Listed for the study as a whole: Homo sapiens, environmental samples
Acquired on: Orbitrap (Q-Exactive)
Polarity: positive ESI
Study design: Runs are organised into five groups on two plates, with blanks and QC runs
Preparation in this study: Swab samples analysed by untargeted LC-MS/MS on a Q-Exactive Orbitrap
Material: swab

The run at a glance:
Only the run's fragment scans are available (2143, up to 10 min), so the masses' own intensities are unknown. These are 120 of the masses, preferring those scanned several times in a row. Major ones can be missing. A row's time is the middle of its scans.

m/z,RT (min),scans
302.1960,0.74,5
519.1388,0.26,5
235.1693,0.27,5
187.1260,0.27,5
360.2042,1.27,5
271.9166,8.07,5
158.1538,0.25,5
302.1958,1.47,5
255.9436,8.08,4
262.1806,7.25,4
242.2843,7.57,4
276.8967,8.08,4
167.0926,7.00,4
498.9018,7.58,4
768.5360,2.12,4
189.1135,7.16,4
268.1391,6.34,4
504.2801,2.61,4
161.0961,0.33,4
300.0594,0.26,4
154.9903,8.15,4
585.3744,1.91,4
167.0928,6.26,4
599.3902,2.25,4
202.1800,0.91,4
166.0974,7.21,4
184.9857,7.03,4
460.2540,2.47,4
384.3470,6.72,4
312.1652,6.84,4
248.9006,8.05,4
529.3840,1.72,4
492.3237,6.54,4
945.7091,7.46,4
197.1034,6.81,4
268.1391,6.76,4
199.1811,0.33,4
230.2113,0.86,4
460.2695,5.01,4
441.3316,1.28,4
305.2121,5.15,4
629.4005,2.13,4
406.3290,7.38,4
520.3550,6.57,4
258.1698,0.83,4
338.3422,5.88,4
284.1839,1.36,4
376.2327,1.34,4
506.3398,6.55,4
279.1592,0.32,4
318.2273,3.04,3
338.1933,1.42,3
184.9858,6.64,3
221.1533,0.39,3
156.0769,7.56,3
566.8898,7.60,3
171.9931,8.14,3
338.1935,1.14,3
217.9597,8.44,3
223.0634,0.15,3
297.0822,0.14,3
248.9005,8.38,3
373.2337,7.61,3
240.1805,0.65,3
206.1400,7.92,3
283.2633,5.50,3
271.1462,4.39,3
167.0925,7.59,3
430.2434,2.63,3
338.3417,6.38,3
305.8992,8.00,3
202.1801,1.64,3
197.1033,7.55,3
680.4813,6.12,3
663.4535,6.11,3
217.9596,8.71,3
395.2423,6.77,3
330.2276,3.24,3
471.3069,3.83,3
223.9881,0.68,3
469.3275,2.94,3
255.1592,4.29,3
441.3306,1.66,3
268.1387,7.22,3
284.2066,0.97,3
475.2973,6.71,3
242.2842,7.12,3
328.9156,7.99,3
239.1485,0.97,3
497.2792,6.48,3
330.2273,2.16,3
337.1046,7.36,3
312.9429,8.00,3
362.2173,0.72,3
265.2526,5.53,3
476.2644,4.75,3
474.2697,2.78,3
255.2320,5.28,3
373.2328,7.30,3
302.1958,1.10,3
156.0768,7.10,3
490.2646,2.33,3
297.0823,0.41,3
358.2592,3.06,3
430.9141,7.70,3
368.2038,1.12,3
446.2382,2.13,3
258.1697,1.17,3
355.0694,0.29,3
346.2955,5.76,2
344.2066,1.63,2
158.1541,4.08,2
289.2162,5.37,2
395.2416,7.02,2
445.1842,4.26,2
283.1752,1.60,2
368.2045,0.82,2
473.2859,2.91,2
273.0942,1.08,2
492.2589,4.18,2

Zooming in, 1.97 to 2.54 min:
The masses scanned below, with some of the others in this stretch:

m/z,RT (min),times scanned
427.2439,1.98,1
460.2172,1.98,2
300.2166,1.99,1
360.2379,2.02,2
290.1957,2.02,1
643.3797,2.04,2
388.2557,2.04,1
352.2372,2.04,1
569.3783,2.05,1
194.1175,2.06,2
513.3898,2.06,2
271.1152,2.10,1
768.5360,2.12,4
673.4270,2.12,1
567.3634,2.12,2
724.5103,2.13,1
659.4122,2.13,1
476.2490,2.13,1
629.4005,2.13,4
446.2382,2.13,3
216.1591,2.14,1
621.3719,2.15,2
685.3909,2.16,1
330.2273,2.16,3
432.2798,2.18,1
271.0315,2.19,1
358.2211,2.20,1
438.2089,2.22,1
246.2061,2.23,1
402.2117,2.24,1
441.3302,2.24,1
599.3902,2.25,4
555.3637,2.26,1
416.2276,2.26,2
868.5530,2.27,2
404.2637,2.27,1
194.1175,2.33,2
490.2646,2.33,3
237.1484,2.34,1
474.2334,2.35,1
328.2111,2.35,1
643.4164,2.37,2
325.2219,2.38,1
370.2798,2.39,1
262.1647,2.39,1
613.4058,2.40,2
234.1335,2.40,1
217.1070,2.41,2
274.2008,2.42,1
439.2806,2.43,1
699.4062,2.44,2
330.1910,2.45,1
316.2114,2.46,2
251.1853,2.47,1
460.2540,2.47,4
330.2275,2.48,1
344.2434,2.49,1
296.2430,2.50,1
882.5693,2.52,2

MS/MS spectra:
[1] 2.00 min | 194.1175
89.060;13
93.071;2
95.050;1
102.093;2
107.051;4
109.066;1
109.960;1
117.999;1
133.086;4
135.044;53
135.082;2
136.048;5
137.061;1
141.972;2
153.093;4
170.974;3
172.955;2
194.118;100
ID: Ion formula C11H16NO2+; adduct and structure open.
Assigned peaks:
  m/z 135.044 C8H7O2+ loss of C3H9N
  m/z 194.118 precursor

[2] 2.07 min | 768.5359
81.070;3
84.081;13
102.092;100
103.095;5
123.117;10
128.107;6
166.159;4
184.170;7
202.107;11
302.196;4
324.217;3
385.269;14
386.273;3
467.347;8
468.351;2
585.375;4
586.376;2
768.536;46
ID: Fragments with one fitting formula: 102.092 C5H12NO+, 84.081 C5H10N+.

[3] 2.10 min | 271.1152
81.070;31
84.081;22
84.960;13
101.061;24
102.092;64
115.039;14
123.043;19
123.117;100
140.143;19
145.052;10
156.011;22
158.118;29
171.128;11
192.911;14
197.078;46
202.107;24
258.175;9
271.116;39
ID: Fragments with one fitting formula: 115.039 C5H7O3+, 102.092 C5H12NO+, 84.081 C5H10N+, 81.070 C6H9+. Often a marker: 84.081 (lysine or pipecolate immonium); isomers are possible.

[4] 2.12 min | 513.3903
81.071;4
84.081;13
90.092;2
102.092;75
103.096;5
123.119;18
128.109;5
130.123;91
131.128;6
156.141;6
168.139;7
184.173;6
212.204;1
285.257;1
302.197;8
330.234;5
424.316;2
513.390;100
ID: C28H53N2O6+; most likely C28H52N2O6 as [M+H]+. No structure assigned. This scan alone may not settle the call.
Assigned peaks:
  m/z 84.081 C5H10N+
  m/z 102.092 C5H12NO+
  m/z 130.123 C7H16NO+
  m/z 168.139 C10H18NO+
  m/z 302.197 C15H28NO5+
  m/z 513.390 precursor

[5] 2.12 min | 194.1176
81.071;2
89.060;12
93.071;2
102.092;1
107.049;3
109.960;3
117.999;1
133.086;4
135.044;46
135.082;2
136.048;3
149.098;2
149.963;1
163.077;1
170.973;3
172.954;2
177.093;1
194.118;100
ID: Ion formula C11H16NO2+; adduct and structure open.
Assigned peaks:
  m/z 107.049 C7H7O+ loss of C4H9NO
  m/z 135.044 C8H7O2+ loss of C3H9N
  m/z 194.118 precursor

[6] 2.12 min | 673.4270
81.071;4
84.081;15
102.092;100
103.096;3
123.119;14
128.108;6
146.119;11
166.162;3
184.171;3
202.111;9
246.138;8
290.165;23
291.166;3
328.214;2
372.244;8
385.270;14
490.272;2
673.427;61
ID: Fragments with one fitting formula: 102.092 C5H12NO+, 84.081 C5H10N+. Often a marker: 84.081 (lysine or pipecolate immonium); isomers are possible.

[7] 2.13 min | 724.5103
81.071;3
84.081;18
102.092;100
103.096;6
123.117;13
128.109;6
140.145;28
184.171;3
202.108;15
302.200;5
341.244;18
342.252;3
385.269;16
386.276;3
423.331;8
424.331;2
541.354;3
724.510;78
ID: Fragments with one fitting formula: 102.092 C5H12NO+, 84.081 C5H10N+. Often a marker: 84.081 (lysine or pipecolate immonium); isomers are possible.

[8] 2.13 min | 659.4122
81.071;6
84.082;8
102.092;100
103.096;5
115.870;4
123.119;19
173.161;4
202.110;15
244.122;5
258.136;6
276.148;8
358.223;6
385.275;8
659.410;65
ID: Fragments with one fitting formula: 102.092 C5H12NO+, 84.082 C5H10N+.

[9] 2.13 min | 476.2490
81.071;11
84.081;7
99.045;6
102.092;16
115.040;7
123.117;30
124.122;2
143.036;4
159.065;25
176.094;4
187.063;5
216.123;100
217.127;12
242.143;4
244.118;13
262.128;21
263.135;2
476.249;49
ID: Best ion formula, uncertain: C22H38NO10+. This scan alone may not settle the call.
Assigned peaks:
  m/z 81.071 C6H9+
  m/z 99.045 C5H7O2+
  m/z 115.040 C5H7O3+
  m/z 159.065 C7H11O4+
  m/z 216.123 C10H18NO4+
  m/z 244.118 C11H18NO5+
  m/z 262.128 C11H20NO6+
  m/z 476.249 precursor

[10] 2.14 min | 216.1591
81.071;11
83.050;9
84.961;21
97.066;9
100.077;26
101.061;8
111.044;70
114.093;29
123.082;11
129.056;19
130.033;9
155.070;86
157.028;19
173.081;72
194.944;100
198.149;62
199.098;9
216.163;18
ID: Best ion formula, uncertain: C11H22NO3+. Some main peaks are unassigned, so the spectrum may be mixed.

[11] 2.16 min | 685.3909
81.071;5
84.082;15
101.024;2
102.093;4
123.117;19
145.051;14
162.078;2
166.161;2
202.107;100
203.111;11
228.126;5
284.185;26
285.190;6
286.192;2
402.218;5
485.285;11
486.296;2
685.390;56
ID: Fragments with one fitting formula: 145.051 C7H5N4+.

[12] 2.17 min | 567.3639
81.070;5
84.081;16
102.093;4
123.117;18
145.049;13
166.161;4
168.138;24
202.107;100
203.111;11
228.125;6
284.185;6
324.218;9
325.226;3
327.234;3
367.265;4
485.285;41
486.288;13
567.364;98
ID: C30H51N2O8+; most likely C30H50N2O8 as [M+H]+. No structure assigned.
Assigned peaks:
  m/z 81.070 C6H9+
  m/z 84.081 C5H10N+
  m/z 145.049 C6H9O4+
  m/z 168.138 C10H18NO+
  m/z 202.107 C9H16NO4+
  m/z 228.125 C11H18NO4+
  m/z 324.218 C18H30NO4+
  m/z 485.285 C24H41N2O8+ loss of C6H10
  m/z 567.364 precursor

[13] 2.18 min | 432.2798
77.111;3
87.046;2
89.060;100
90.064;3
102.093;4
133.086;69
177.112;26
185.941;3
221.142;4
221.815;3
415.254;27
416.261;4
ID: [M+NH4]+ of C18H38O10, probably Nonaethylene glycol, OCCOCCOCCOCCOCCOCCOCCOCCOCCO. Class: Organooxygen compounds.
Chance of each structure for C18H38O10 [M+NH4]+:
  87% Nonaethylene glycol, OCCOCCOCCOCCOCCOCCOCCOCCOCCO
  13% other
Assigned peaks:
  m/z 89.060 C4H9O2+
  m/z 133.086 C6H13O3+
  m/z 177.112 C8H17O4+
  m/z 415.254 C18H39O10+ loss of NH3

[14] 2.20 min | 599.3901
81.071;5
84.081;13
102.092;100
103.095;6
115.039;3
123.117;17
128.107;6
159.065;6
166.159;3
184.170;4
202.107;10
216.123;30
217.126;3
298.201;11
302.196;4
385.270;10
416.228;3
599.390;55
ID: Fragments with one fitting formula: 102.092 C5H12NO+, 84.081 C5H10N+. Formula candidates: C31H55N2O9+, score 0.33.

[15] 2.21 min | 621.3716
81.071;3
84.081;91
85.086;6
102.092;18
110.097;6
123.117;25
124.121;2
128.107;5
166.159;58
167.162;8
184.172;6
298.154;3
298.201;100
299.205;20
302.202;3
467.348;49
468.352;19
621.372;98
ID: Fragments with one fitting formula: 166.159 C11H20N+, 110.097 C7H12N+, 102.092 C5H12NO+, 84.081 C5H10N+. Often a marker: 84.081 (lysine or pipecolate immonium); isomers are possible.

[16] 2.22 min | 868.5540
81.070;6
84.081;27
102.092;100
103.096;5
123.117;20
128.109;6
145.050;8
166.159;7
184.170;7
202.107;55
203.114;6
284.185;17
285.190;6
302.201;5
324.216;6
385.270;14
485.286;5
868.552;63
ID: Fragments with one fitting formula: 166.159 C11H20N+, 102.092 C5H12NO+, 84.081 C5H10N+, 81.070 C6H9+. Often a marker: 84.081 (lysine or pipecolate immonium); isomers are possible.

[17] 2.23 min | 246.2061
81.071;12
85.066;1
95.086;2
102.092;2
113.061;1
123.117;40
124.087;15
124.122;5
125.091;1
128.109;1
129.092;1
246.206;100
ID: Fragments with one fitting formula: 102.092 C5H12NO+.

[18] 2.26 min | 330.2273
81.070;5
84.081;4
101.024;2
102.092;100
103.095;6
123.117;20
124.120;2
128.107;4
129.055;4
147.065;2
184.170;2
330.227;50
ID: C17H32NO5+; most likely C17H31NO5 as [M+H]+. No structure assigned. Class: Fatty Acyls.
Chance of each structure for C17H31NO5 [M+H]+:
  20% CCOC(=O)CCC(=O)OC1CC(C)(C)N(CCO)C(C)(C)C1 (in silico)
  3% CCOC(=O)CCC(=O)OC(C)N1C(C)(C)CC(O)CC1(C)C
  77% other
Assigned peaks:
  m/z 81.070 C6H9+
  m/z 102.092 C5H12NO+
  m/z 129.055 C6H9O3+
  m/z 330.227 precursor

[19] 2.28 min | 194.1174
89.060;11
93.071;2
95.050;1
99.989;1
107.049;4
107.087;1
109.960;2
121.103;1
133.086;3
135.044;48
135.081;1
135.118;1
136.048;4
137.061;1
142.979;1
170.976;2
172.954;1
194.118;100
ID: Ion formula C11H16NO2+; adduct and structure open.
Assigned peaks:
  m/z 107.049 C7H7O+ loss of C4H9NO
  m/z 135.044 C8H7O2+ loss of C3H9N
  m/z 194.118 precursor

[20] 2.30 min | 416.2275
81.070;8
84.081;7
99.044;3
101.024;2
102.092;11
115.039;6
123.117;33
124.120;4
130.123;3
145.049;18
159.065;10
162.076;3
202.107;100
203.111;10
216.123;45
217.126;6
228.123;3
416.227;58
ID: C20H34NO8+; most likely C20H33NO8 as [M+H]+. No structure assigned.
Assigned peaks:
  m/z 81.070 C6H9+
  m/z 84.081 C5H10N+
  m/z 102.092 C5H12NO+
  m/z 115.039 C5H7O3+
  m/z 145.049 C6H9O4+
  m/z 159.065 C7H11O4+
  m/z 202.107 C9H16NO4+
  m/z 216.123 C10H18NO4+
  m/z 416.227 precursor

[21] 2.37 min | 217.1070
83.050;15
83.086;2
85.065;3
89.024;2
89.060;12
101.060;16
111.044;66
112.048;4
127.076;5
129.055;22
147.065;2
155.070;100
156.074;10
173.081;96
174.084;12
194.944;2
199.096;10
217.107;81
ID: Ion formula C10H17O5+; adduct and structure open.
Assigned peaks:
  m/z 83.050 C5H7O+
  m/z 89.060 C4H9O2+
  m/z 101.060 C5H9O2+
  m/z 111.044 C6H7O2+
  m/z 127.076 C7H11O2+ loss of C3H6O3
  m/z 129.055 C6H9O3+ loss of C4H8O2
  m/z 155.070 C8H11O3+ loss of C2H6O2
  m/z 173.081 C8H13O4+ loss of C2H4O
  m/z 199.096 C10H15O4+ loss of H2O
  m/z 217.107 precursor

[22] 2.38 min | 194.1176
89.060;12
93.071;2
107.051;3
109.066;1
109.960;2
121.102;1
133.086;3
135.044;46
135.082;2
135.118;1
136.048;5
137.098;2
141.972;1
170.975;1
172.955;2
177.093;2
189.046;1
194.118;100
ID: Ion formula C11H16NO2+; adduct and structure open.
Assigned peaks:
  m/z 135.044 C8H7O2+ loss of C3H9N
  m/z 194.118 precursor

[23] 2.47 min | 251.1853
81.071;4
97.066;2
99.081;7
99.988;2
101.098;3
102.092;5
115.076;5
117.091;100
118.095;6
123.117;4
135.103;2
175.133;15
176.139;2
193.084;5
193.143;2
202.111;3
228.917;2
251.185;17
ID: C12H27O5+; most likely C12H26O5 as [M+H]+. No structure assigned. Class: Organooxygen compounds.
Chance of each structure for C12H26O5 [M+H]+:
  29% CC(O)COCC(C)OC(C)COCC(C)O
  18% Tetrapropylene glycol, CC(O)COC(C)COC(C)COC(C)CO
  17% CC(O)COC(C)COCC(C)OCC(C)O
  9% 1-[2-[2-(2-hydroxypropoxy)propoxy]propoxy]propan-2-ol, CC(O)COCC(C)OCC(C)OCC(C)O
  9% 3-[3-[3-(3-hydroxypropoxy)propoxy]propoxy]propan-1-ol, OCCCOCCCOCCCOCCCO
  18% other
Assigned peaks:
  m/z 99.081 C6H11O+
  m/z 115.076 C6H11O2+
  m/z 117.091 C6H13O2+
  m/z 175.133 C9H19O3+ loss of C3H8O2
  m/z 251.185 precursor

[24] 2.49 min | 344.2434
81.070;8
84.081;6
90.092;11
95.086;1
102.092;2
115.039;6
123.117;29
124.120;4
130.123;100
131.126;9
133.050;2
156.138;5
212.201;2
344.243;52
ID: C18H34NO5+; most likely C18H33NO5 as [M+H]+. No structure assigned.
Assigned peaks:
  m/z 81.070 C6H9+
  m/z 84.081 C5H10N+
  m/z 90.092 C4H12NO+
  m/z 115.039 C5H7O3+
  m/z 130.123 C7H16NO+
  m/z 156.138 C9H18NO+
  m/z 344.243 precursor

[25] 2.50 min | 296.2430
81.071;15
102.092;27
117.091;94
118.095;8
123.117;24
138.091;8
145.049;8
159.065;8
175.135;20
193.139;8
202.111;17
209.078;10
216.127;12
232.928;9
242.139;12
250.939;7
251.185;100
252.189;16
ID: Ion formula C14H34NO5+; adduct and structure open. Class: Organooxygen compounds.
Assigned peaks:
  m/z 81.071 C6H9+
  m/z 117.091 C6H13O2+
  m/z 251.185 C12H27O5+ loss of C2H7N

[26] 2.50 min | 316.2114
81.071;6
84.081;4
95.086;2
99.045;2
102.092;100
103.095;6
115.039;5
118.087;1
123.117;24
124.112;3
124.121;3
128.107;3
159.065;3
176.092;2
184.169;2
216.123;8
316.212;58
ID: C16H30NO5+; most likely C16H29NO5 as [M+H]+. No structure assigned. Class: Fatty Acyls.
Chance of each structure for C16H29NO5 [M+H]+:
  11% COC(=O)CCC(=O)OCCN1C(C)(C)CC(O)CC1(C)C
  3% CC1(C)CC(OC(=O)CCCC(=O)O)CC(C)(C)N1CCO (in silico)
  3% COC(=O)CCC(=O)OC1CC(C)(C)N(CCO)C(C)(C)C1 (in silico)
  83% other
Assigned peaks:
  m/z 81.071 C6H9+
  m/z 102.092 C5H12NO+
  m/z 115.039 C5H7O3+
  m/z 216.123 C10H18NO4+
  m/z 316.212 precursor

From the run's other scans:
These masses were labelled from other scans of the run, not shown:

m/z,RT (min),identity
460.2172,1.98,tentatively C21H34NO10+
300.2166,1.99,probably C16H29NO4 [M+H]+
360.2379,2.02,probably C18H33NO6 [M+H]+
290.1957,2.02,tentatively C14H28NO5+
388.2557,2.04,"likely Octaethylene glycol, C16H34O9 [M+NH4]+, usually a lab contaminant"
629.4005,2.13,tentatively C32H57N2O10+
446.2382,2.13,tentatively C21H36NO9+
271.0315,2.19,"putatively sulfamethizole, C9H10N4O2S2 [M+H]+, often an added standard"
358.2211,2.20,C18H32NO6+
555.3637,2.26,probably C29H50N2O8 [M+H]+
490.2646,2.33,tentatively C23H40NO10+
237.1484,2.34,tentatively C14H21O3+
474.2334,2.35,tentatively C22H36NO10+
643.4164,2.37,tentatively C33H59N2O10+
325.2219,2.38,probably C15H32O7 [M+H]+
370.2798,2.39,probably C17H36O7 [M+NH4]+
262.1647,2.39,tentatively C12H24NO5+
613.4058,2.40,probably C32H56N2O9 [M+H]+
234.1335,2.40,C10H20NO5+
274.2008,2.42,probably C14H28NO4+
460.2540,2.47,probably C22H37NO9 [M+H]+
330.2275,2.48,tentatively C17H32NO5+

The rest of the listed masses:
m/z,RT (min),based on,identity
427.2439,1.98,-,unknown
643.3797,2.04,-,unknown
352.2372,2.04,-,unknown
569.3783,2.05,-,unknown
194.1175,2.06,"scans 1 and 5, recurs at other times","C11H16NO2+ (perhaps background, or a peak's tail)"
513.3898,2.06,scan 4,probably C28H52N2O6 [M+H]+
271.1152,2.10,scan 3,unknown
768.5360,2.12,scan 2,unknown
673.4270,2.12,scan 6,unknown
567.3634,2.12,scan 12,probably C30H50N2O8 [M+H]+
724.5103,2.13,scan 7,unknown
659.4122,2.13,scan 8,unknown
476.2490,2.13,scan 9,tentatively C22H38NO10+
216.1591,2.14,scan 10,tentatively C11H22NO3+ (the spectrum may be mixed)
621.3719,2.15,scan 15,unknown
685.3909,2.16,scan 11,unknown
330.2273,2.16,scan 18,probably C17H31NO5 [M+H]+
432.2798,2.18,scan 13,"likely Nonaethylene glycol, C18H38O10 [M+NH4]+, usually a lab contaminant"
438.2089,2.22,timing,probably [M+Na]+ of the molecule that gives 416.2276 (C20H33NO8)
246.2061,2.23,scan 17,unknown
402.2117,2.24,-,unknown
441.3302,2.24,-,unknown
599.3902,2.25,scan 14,unknown
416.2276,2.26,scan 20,probably C20H33NO8 [M+H]+
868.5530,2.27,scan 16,unknown
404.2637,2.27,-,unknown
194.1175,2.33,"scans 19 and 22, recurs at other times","C11H16NO2+ (perhaps background, or a peak's tail)"
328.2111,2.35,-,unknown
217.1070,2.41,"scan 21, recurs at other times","C10H17O5+ (perhaps background, or a peak's tail)"
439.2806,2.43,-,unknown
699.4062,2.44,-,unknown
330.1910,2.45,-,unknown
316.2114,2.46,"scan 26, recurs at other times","probably C16H29NO5 [M+H]+ (perhaps background, or a peak's tail)"
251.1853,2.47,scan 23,probably C12H26O5 [M+H]+
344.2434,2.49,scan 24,probably C18H33NO5 [M+H]+
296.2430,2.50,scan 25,C14H34NO5+
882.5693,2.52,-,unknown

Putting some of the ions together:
- At 2.26 min, 2 masses probably come from one molecule, C20H33NO8: 416.2276 [M+H]+ and 438.2089 [M+Na]+.